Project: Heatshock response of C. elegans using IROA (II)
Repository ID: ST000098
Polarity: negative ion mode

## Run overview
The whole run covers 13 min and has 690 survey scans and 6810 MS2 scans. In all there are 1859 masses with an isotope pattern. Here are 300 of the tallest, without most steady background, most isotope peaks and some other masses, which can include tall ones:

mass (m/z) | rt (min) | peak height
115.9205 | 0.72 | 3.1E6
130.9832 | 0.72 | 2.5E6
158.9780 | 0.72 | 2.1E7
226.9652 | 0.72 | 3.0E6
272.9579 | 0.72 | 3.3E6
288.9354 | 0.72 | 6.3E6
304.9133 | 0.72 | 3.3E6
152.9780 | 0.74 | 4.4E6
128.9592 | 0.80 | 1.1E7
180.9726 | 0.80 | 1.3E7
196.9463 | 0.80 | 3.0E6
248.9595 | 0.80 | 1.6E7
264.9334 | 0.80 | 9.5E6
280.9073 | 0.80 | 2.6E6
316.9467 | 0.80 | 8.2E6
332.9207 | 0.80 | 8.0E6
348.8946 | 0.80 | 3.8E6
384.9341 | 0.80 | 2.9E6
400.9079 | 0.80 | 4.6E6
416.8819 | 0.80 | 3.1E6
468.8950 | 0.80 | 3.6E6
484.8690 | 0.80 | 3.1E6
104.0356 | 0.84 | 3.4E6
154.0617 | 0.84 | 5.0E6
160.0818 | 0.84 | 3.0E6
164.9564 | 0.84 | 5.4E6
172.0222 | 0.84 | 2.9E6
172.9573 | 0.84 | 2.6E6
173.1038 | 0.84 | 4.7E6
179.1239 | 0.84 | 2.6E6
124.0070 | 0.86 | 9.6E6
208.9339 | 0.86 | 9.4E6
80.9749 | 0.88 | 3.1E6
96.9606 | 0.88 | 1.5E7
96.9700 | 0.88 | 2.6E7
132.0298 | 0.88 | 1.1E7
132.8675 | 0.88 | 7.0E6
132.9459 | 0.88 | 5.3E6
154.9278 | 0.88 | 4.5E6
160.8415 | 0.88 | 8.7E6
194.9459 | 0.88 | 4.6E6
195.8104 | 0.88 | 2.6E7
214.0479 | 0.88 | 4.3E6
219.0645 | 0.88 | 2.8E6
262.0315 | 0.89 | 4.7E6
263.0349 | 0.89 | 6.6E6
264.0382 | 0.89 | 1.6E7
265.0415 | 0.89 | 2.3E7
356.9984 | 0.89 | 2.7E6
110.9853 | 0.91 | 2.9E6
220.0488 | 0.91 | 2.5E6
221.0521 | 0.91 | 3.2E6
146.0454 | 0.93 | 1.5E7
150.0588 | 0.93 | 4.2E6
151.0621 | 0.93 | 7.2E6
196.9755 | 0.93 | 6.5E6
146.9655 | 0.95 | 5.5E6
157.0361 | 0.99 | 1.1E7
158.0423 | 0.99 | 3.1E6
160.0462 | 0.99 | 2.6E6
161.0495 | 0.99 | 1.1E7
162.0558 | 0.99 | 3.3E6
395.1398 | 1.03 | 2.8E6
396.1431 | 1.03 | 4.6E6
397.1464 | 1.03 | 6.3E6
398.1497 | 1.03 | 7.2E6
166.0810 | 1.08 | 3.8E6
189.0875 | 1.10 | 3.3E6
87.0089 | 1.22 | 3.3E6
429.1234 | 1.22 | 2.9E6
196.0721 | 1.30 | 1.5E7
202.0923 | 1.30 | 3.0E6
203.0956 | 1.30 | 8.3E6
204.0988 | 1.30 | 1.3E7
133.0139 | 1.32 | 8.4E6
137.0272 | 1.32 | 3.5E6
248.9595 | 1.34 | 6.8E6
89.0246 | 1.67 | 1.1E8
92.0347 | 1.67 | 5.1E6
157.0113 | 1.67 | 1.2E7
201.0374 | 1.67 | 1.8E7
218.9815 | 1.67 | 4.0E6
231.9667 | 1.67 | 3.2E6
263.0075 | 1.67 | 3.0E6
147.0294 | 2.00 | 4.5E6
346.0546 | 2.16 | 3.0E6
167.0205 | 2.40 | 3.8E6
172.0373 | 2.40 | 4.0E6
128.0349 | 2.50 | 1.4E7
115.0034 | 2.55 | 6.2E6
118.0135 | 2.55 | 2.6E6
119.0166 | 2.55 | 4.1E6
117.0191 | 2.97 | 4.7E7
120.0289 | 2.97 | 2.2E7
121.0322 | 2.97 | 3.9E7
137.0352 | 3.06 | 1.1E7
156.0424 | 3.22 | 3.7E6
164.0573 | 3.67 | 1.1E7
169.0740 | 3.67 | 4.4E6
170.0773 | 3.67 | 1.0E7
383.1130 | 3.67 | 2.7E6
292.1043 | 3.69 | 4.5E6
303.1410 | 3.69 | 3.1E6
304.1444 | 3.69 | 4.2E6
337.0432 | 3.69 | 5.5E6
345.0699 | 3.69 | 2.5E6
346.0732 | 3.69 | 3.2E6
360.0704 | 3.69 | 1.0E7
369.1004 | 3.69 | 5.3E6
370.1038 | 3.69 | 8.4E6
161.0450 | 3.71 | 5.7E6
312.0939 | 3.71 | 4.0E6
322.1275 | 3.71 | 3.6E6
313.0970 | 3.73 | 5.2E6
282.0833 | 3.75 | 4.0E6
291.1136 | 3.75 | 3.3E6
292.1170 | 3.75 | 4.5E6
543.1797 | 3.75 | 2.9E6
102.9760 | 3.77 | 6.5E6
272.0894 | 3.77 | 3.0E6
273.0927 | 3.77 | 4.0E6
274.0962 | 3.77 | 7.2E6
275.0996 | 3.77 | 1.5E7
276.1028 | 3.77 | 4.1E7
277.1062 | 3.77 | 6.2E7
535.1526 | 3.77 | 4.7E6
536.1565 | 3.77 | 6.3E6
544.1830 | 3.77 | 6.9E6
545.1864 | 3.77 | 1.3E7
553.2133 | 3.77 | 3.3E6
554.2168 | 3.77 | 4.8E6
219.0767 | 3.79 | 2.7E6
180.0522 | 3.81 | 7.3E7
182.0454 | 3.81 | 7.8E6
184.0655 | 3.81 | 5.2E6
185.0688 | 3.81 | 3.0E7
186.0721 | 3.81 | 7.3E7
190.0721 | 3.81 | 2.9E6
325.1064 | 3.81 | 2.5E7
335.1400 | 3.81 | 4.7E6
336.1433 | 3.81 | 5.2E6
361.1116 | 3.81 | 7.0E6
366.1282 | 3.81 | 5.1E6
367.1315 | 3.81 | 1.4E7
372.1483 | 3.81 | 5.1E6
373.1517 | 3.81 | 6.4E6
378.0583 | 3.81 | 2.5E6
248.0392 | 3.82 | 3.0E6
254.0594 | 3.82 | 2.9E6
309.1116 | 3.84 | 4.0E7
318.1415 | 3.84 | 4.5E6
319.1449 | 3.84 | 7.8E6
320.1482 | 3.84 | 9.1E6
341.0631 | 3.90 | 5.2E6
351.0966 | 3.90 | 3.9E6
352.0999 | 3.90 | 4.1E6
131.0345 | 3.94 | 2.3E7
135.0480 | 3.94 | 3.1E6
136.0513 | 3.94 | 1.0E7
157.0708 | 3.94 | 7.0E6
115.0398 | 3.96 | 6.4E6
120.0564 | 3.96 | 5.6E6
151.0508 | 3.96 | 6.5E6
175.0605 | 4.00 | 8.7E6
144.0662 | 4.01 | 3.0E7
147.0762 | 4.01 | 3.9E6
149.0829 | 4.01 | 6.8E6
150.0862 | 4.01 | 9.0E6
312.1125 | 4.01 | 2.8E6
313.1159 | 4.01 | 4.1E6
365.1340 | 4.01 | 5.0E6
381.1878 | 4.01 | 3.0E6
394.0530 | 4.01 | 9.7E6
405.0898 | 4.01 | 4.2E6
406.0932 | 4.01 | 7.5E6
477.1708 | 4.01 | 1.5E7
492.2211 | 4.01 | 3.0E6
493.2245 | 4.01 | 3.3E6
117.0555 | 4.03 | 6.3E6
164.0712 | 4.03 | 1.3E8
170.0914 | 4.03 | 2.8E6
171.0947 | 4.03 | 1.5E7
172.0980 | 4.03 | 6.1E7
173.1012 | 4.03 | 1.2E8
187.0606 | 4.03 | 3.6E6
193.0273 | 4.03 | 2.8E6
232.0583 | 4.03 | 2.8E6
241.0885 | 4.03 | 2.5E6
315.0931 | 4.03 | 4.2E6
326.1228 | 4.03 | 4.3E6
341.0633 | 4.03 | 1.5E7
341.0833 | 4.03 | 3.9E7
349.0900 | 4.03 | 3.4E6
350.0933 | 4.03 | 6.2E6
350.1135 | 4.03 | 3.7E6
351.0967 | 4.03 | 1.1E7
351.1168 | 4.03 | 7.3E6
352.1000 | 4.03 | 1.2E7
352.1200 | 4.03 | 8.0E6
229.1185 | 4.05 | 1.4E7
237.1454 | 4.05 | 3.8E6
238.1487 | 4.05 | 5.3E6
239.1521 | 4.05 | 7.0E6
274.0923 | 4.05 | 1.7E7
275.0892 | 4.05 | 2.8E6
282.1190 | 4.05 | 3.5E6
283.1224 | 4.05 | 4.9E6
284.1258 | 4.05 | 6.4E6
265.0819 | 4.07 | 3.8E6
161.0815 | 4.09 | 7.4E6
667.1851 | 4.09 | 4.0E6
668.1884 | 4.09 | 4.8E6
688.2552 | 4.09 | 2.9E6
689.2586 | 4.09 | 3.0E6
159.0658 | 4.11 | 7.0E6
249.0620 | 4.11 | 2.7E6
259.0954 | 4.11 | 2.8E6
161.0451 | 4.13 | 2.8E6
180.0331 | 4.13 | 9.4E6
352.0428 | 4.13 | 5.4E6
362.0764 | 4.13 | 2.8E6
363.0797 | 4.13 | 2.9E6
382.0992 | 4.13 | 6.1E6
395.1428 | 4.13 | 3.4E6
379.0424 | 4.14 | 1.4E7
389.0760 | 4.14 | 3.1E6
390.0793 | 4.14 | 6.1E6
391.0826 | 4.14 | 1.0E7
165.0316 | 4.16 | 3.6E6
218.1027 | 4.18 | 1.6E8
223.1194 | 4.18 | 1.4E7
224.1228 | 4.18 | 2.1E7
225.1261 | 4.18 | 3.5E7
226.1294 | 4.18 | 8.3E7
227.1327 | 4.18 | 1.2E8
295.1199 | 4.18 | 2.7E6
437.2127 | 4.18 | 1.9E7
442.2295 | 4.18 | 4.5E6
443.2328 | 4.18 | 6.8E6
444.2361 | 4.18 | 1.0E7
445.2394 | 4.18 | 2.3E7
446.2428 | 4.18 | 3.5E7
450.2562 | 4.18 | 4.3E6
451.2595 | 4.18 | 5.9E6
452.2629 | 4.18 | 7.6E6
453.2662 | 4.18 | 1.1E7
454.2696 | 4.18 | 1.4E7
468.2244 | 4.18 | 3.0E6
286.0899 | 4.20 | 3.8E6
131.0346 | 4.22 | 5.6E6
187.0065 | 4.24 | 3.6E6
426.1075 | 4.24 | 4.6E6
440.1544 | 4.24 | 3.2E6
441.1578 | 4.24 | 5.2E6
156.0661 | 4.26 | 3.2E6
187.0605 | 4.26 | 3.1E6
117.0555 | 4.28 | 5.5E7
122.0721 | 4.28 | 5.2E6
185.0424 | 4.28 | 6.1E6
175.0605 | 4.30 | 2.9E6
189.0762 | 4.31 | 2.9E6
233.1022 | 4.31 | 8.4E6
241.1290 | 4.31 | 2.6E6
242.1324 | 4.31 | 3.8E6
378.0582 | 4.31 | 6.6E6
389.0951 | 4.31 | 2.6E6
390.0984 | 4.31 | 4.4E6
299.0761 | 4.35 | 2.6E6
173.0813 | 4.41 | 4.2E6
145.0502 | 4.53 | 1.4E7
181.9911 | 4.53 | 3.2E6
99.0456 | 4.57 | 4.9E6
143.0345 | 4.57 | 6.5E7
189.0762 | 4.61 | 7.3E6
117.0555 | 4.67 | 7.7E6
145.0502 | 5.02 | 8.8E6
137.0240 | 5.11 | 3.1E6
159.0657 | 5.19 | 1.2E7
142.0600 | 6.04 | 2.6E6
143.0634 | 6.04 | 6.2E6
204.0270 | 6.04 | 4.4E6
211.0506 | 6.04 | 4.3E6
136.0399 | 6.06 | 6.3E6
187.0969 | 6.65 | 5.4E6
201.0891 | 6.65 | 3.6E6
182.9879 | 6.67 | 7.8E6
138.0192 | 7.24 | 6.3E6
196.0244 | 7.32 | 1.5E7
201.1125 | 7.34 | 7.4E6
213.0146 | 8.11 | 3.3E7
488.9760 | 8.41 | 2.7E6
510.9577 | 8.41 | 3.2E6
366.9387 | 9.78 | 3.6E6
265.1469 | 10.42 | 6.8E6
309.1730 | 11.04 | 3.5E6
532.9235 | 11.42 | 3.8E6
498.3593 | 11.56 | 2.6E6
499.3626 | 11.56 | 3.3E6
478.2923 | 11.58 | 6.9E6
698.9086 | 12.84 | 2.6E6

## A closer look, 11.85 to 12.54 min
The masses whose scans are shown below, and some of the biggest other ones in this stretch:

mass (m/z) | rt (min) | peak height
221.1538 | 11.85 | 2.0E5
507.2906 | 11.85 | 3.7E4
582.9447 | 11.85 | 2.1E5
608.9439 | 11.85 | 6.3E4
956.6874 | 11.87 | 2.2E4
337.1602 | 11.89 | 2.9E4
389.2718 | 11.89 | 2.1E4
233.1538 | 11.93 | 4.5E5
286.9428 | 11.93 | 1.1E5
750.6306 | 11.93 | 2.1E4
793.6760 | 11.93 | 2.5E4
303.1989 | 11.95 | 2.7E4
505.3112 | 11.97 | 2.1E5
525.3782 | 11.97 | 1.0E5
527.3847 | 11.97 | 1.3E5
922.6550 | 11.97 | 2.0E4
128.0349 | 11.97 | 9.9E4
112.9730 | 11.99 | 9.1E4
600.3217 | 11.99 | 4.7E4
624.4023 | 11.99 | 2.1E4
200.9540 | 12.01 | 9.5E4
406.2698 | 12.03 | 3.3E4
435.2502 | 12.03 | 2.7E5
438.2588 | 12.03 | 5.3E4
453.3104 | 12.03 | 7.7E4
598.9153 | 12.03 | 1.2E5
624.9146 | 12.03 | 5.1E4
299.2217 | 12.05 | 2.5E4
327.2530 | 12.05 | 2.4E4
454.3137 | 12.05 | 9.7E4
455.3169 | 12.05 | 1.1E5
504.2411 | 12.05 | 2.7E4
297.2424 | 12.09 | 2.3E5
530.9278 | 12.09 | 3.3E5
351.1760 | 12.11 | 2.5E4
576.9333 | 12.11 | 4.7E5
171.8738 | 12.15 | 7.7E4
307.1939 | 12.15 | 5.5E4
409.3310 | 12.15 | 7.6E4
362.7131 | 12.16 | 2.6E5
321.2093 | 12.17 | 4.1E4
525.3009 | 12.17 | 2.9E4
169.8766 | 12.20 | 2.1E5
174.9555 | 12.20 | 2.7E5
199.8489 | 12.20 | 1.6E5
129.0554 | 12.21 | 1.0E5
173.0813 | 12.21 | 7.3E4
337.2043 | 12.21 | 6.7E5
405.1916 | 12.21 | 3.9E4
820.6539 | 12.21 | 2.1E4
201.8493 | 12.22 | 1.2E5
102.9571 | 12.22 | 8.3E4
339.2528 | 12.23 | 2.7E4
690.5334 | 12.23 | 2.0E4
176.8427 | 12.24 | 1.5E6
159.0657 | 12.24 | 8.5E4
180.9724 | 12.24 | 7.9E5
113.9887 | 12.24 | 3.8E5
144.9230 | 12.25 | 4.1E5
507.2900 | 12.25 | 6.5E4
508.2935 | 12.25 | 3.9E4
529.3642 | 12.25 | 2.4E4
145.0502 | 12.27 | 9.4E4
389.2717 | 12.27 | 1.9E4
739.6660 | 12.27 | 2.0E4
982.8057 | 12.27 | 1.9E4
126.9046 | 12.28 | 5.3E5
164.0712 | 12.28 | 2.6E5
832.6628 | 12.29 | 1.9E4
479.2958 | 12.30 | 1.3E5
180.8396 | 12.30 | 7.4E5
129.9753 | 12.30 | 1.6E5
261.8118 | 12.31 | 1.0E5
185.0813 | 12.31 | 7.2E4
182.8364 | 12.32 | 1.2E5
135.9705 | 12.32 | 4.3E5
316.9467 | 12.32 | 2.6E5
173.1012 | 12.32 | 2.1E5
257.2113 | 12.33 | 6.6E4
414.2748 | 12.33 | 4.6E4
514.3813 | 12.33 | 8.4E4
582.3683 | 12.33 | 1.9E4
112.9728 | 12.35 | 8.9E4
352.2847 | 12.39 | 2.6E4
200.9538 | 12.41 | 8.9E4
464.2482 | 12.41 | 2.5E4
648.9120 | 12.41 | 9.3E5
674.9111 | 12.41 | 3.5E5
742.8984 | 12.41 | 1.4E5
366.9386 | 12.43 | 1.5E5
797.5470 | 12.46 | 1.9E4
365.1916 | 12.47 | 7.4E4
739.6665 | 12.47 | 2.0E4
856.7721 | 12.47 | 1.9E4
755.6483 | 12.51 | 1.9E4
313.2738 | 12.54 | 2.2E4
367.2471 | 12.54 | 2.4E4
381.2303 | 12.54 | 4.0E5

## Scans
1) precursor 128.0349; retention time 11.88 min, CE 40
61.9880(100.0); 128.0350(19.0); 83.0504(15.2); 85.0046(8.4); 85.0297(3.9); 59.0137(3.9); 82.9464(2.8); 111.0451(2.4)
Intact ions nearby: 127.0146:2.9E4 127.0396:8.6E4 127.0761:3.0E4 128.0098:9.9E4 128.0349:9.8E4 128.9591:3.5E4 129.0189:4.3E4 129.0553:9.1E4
Composition C5H6NO3-; not identified further.

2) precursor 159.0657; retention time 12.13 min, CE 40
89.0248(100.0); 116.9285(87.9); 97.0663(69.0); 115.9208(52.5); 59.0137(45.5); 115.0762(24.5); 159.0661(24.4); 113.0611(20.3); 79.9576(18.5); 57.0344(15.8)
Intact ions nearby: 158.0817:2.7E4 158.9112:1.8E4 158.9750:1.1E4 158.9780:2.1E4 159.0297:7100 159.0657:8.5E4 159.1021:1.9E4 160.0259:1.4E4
Composition C7H11O4-; not identified further.
Assigned peaks:
  57.0344 C3H5O-
  59.0137 C2H3O2-
  89.0248 C3H5O3- loss of C4H6O
  97.0663 C6H9O- loss of CH2O3
  113.0611 C6H9O2- loss of CH2O2
  115.0762 C6H11O2- loss of CO2
  159.0661 C7H11O4- (precursor)

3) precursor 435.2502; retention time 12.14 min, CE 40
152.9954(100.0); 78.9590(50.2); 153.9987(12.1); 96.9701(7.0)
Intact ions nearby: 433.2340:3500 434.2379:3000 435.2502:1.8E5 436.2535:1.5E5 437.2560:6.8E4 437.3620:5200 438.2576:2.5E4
LPA 18:1, C21H41O7P, [M-H]- (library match). (lysophosphatidic acid).
Assigned peaks:
  78.9590 O3P-
  96.9701 H2O4P-
  152.9954 C3H6O5P-

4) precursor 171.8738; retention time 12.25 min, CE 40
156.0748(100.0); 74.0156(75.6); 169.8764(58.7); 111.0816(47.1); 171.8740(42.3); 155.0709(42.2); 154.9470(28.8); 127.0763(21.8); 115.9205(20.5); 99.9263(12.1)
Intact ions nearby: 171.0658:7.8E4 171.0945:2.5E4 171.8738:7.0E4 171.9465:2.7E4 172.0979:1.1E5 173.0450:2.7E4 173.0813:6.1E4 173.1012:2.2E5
No formula scored well. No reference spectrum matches. The spectrum may be mixed.

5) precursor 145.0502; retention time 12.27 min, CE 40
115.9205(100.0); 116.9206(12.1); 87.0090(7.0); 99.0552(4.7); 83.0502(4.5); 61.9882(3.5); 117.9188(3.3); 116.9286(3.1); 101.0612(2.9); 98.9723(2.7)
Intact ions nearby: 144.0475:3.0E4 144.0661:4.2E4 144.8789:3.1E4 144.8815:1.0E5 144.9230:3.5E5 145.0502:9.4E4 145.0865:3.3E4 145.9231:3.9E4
Composition C6H9O4-; not identified further. Some main peaks are unassigned, so the spectrum may be mixed. The spectrum may be mixed.

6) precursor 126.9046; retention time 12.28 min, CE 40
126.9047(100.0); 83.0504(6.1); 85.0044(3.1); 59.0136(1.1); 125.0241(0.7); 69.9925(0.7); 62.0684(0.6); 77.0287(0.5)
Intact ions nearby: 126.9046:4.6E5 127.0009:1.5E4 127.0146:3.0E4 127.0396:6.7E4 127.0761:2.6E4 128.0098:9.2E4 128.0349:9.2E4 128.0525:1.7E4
No formula scored well. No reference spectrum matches.

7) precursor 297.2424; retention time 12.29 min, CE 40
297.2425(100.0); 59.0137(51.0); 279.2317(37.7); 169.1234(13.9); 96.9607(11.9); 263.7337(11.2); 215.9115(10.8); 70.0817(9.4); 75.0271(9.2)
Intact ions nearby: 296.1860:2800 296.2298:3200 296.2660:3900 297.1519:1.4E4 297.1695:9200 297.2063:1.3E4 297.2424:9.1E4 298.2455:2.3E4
Composition C18H33O3-; not identified further.

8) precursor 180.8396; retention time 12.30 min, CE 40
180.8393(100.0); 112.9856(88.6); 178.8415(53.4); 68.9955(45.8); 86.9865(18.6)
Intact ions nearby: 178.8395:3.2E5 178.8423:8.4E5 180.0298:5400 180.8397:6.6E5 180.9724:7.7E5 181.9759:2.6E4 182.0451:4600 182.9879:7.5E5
Reads as inorganic or metal-containing ion. The spectrum may be mixed.

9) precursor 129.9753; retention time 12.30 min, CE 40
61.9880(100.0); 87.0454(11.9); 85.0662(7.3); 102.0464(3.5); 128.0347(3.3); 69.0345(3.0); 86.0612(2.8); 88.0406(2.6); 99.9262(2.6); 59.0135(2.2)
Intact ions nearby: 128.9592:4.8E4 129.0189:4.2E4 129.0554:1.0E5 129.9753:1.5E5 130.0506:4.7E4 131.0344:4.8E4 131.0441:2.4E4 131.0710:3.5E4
No formula scored well. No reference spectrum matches.

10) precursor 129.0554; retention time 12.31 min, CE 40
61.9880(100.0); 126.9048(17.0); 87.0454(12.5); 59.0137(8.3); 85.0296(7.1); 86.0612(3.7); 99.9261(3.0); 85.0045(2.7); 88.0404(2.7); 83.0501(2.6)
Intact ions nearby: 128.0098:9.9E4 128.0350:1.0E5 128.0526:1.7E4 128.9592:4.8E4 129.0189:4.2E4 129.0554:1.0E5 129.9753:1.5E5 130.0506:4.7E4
Composition C6H9O3-; not identified further. Some main peaks are unassigned, so the spectrum may be mixed.

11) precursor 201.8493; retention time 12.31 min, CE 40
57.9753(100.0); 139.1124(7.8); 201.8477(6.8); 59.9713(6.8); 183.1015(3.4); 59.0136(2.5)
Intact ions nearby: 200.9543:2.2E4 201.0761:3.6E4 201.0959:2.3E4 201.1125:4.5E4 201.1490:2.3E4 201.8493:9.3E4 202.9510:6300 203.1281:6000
Reads as inorganic or metal-containing ion. The spectrum may be mixed.

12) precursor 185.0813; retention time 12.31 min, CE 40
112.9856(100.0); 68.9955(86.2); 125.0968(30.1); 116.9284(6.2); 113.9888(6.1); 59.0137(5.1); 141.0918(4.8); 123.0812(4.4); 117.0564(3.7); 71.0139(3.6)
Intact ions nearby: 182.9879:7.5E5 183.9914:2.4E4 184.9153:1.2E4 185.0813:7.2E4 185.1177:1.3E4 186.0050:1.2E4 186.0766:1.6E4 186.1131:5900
Tentative composition C9H13O4-. This spectrum alone may not be enough to confirm it. Some main peaks are unassigned, so the spectrum may be mixed.

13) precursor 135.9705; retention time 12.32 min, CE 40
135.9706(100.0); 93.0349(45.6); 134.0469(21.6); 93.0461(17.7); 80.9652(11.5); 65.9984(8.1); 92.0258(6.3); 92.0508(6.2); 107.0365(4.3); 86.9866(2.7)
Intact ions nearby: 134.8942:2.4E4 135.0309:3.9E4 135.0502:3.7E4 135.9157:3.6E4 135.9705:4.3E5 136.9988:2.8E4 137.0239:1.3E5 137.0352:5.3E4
Ion C2H2NO4S-, likely [M-H]- of C2H3NO4S; structure open.

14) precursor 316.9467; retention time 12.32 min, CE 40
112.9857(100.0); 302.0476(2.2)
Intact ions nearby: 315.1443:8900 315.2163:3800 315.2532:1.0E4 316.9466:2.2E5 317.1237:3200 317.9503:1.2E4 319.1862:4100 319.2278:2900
Reads as inorganic or metal-containing ion.

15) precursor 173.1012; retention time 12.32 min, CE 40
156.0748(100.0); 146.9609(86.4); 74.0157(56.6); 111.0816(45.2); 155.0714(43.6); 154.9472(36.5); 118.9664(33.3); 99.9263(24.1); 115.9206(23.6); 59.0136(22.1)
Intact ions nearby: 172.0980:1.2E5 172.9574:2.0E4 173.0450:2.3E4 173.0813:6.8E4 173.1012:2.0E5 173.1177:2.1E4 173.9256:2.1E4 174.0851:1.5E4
Losses from the precursor: NH3 to 156.0748. No formula scored well. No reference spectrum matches.

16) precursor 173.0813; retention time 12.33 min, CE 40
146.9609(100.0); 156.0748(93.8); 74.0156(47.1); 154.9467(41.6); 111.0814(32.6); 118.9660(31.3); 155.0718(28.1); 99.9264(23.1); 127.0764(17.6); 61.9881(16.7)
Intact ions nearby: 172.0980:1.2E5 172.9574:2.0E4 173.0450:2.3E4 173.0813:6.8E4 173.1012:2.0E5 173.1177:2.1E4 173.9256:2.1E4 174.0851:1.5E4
Composition C8H13O4-; not identified further. Some main peaks are unassigned, so the spectrum may be mixed. The spectrum may be mixed.

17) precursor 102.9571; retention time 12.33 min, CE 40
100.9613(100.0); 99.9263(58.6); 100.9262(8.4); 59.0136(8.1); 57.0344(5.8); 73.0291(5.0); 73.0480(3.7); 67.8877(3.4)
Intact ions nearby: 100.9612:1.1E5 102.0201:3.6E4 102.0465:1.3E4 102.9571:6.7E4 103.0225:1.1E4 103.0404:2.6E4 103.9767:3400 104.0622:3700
No formula scored well. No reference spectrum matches.

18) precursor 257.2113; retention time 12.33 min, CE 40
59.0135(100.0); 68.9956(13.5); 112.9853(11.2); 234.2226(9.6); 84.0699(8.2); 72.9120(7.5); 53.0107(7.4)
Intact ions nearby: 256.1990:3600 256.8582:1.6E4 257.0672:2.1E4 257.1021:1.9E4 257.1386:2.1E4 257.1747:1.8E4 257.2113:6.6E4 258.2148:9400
Composition C15H29O3-; not identified further.
Structure candidates for C15H30O3 [M-H]-, most likely first:
  Pentadecanoic acid, 3-hydroxy-, (S)-, CCCCCCCCCCCCC(O)CC(=O)O: 0.26
  3-hydroxy-3,7,11-trimethyldodecanoic acid, CC(C)CCCC(C)CCCC(C)(O)CC(=O)O: 0.15
  none of these: 0.59
Assigned peaks:
  59.0135 C2H3O2-

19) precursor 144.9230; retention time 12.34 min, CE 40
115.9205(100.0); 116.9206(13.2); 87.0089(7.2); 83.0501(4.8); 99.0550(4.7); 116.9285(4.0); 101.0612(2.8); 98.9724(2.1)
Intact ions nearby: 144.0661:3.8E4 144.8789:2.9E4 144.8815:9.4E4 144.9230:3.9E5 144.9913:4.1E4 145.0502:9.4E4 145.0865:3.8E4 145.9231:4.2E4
Likely iron adduct ion: FeC2HO4-.

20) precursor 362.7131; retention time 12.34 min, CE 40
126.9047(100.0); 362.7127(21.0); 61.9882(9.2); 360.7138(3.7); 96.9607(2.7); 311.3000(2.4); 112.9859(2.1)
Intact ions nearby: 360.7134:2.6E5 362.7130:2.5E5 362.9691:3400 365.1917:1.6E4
Reads as inorganic or metal-containing ion.

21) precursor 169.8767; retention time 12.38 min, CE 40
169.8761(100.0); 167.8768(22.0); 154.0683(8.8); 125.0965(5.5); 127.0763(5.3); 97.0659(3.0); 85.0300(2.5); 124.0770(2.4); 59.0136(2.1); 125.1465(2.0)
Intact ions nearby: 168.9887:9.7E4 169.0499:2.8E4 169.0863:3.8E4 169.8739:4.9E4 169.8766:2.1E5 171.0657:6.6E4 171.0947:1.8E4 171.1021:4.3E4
No formula scored well. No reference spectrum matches.

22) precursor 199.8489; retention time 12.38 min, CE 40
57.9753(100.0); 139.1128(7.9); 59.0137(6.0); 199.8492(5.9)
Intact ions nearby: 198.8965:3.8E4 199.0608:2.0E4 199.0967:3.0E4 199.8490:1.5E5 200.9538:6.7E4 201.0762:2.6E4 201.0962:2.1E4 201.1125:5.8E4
No formula scored well. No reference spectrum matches.

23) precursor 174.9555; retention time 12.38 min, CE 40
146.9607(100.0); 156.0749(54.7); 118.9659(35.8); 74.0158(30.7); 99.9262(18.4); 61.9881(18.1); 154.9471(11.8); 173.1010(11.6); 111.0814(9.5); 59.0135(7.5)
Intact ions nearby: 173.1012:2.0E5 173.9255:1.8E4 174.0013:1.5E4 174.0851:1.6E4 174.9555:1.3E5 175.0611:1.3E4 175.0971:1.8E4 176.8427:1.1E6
Losses from the precursor: CO to 146.9607. No formula scored well. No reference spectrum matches.

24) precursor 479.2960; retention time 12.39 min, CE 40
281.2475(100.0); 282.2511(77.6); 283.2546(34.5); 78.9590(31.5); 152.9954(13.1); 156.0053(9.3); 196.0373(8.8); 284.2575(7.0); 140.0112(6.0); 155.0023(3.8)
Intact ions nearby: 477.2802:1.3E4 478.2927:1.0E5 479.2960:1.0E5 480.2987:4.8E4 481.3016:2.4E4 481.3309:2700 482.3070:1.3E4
Tentatively the lipid LPE 18:1 (C23H46NO7P, [M-H]-). The selected precursor is its M+1 isotope peak.

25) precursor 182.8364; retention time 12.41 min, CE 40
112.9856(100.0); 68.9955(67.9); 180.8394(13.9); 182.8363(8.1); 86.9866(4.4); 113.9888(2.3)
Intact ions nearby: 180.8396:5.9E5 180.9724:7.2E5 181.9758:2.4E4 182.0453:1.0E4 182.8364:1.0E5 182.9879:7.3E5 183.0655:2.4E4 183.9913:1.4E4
Reads as inorganic or metal-containing ion. The spectrum may be mixed.

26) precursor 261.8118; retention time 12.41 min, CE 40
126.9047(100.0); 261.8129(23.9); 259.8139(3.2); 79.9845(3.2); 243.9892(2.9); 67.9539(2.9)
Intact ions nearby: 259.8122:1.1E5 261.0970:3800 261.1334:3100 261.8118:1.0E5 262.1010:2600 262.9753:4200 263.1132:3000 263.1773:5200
Reads as inorganic or metal-containing ion.

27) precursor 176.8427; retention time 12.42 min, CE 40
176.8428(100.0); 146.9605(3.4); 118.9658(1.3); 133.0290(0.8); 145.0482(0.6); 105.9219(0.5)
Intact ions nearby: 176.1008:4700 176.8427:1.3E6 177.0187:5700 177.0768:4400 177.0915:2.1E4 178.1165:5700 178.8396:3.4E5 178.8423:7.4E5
Reads as inorganic or metal-containing ion.

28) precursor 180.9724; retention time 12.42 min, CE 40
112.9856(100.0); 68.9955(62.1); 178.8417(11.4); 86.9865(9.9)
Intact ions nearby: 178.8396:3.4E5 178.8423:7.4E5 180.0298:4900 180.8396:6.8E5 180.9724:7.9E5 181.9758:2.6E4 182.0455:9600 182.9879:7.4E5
[M-H+HCOONa]- of C2HF3O2; best candidate, uncertain: Trifluoroacetic acid, O=C(O)C(F)(F)F. This ion alone may not settle the call.
Assigned peaks:
  68.9955 CF3-
  86.9865 CHFNaO2- loss of C2F2O2
  112.9856 C2F3O2- loss of CHNaO2

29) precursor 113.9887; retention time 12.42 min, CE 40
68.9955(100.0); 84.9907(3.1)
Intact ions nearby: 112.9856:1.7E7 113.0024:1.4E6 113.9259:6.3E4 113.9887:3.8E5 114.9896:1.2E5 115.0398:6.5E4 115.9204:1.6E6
Likely Trifluoroacetic acid, O=C(O)C(F)(F)F (C2HF3O2, [M-H]-). The selected precursor is its M+1 isotope peak.

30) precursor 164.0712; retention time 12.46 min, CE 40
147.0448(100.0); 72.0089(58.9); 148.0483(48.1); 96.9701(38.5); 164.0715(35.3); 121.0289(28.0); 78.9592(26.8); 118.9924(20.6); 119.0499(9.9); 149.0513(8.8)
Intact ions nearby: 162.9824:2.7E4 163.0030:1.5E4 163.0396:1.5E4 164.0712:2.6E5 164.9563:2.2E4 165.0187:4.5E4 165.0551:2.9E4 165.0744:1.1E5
Losses from the precursor: NH3 to 147.0448. No formula scored well. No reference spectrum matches.

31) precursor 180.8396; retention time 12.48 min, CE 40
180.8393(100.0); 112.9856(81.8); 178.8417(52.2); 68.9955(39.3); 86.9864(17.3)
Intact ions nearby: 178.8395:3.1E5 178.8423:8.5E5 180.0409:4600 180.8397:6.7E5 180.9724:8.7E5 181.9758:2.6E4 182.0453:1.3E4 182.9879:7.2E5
Reads as inorganic or metal-containing ion. The spectrum may be mixed.

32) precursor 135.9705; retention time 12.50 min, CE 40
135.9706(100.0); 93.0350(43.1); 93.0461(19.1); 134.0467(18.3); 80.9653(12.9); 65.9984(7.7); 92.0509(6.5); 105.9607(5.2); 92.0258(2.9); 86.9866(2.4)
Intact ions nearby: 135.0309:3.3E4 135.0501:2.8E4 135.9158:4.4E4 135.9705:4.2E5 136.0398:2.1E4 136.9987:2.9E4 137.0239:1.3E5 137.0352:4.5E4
Ion C2H2NO4S-, likely [M-H]- of C2H3NO4S; structure open.

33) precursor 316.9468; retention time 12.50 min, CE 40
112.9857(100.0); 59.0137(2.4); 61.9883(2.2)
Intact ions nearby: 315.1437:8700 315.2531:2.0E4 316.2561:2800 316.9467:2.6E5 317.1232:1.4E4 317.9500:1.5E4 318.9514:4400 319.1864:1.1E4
Reads as inorganic or metal-containing ion.

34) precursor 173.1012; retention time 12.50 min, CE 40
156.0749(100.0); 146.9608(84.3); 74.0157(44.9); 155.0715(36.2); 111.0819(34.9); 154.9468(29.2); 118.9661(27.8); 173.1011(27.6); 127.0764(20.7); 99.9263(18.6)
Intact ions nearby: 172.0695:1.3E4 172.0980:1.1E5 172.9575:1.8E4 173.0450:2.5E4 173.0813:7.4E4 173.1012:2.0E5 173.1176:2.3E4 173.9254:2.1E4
Losses from the precursor: NH3 to 156.0749. No formula scored well. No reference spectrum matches.

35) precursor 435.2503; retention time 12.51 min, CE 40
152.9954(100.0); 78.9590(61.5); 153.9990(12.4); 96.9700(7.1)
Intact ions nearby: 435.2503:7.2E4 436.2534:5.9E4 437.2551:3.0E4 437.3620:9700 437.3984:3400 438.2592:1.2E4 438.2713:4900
No formula scored well. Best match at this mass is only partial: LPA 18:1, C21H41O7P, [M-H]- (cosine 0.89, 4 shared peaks).

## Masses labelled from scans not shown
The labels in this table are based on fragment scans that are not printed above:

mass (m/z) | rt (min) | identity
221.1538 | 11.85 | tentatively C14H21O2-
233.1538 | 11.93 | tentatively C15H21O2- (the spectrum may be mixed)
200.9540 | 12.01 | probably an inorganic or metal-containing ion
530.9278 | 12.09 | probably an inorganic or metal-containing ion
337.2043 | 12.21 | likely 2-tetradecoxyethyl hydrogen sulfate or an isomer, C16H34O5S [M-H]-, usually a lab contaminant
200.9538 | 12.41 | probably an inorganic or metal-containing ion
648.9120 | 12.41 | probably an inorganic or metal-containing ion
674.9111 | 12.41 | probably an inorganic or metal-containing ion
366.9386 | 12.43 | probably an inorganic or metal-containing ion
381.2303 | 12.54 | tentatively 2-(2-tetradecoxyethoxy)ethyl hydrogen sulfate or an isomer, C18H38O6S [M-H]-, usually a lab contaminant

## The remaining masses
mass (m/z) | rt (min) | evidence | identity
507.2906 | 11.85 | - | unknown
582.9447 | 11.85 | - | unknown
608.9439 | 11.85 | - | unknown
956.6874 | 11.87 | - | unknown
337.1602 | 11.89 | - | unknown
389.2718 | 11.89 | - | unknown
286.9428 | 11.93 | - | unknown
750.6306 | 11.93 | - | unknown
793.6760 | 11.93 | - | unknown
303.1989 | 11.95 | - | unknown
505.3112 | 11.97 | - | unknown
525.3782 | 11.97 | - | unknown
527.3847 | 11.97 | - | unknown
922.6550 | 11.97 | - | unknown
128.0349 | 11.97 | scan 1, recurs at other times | C5H6NO3- (perhaps background, or a peak's tail)
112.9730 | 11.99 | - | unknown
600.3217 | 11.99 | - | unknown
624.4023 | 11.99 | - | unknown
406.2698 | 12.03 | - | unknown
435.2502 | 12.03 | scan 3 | putatively LPA 18:1, C21H41O7P [M-H]-
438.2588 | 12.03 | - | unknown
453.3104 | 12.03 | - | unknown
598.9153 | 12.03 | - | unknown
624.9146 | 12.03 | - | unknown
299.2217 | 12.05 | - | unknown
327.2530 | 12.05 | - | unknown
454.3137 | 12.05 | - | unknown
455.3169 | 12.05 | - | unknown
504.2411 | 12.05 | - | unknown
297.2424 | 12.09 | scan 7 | probably C18H33O3-
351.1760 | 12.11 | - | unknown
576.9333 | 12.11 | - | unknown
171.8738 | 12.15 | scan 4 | unknown
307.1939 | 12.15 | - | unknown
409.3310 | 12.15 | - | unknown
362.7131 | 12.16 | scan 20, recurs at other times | probably an inorganic or metal-containing ion (perhaps background, or a peak's tail)
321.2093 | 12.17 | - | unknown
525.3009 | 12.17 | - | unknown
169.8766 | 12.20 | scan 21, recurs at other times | unknown (perhaps background, or a peak's tail)
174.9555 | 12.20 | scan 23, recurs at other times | unknown (perhaps background, or a peak's tail)
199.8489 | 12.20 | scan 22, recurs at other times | unknown (perhaps background, or a peak's tail)
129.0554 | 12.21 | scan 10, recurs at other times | probably C6H9O3- (the spectrum may be mixed) (perhaps background, or a peak's tail)
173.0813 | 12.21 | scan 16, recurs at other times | probably C8H13O4- (the spectrum may be mixed) (perhaps background, or a peak's tail)
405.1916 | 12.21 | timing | probably [M-H+HCOONa]- of the molecule that gives 337.2043 (likely 2-tetradecoxyethyl hydrogen sulfate or an isomer), usually a lab contaminant
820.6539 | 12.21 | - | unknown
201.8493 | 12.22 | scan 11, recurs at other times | probably an inorganic or metal-containing ion (perhaps background, or a peak's tail)
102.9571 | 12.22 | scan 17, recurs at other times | unknown (perhaps background, or a peak's tail)
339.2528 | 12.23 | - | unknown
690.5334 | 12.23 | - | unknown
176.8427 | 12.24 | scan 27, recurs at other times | probably an inorganic or metal-containing ion (perhaps background, or a peak's tail)
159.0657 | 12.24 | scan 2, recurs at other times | C7H11O4- (perhaps background, or a peak's tail)
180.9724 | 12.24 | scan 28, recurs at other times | tentatively Trifluoroacetic acid, C2HF3O2 [M-H+HCOONa]-, usually a lab contaminant (perhaps background, or a peak's tail)
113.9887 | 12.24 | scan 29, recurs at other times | perhaps an isotope peak of C2F3O2- (perhaps background, or a peak's tail)
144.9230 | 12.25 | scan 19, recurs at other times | probably an iron adduct ion (perhaps background, or a peak's tail)
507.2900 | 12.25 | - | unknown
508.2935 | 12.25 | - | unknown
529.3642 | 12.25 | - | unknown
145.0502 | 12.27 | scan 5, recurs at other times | probably C6H9O4- (the spectrum may be mixed) (perhaps background, or a peak's tail)
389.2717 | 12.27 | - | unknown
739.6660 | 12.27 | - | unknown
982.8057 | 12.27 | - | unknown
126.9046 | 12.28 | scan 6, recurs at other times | unknown (perhaps background, or a peak's tail)
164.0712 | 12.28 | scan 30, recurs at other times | unknown (perhaps background, or a peak's tail)
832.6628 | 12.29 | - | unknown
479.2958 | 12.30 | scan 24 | perhaps an isotope peak of C23H45NO7P-
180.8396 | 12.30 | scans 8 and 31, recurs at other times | probably an inorganic or metal-containing ion (perhaps background, or a peak's tail)
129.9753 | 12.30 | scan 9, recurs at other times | unknown (perhaps background, or a peak's tail)
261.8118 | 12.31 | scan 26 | probably an inorganic or metal-containing ion
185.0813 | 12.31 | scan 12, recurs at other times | tentatively C9H13O4- (the spectrum may be mixed) (perhaps background, or a peak's tail)
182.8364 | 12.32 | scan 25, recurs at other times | probably an inorganic or metal-containing ion (perhaps background, or a peak's tail)
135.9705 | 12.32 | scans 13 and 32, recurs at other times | probably C2H3NO4S [M-H]- (perhaps background, or a peak's tail)
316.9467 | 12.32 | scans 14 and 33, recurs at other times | probably an inorganic or metal-containing ion (perhaps background, or a peak's tail)
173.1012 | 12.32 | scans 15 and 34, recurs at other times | unknown (perhaps background, or a peak's tail)
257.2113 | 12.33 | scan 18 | C15H29O3-
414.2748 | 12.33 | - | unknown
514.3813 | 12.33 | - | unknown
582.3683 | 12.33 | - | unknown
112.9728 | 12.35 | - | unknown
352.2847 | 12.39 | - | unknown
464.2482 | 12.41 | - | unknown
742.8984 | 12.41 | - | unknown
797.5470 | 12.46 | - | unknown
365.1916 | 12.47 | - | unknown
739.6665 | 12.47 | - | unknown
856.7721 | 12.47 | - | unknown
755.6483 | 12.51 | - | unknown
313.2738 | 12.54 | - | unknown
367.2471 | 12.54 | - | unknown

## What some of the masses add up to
- At 12.21 min, 2 masses probably come from one molecule, likely 2-tetradecoxyethyl hydrogen sulfate or an isomer (C16H34O5S), usually a lab contaminant: 337.2043 [M-H]- and 405.1916 [M-H+HCOONa]-.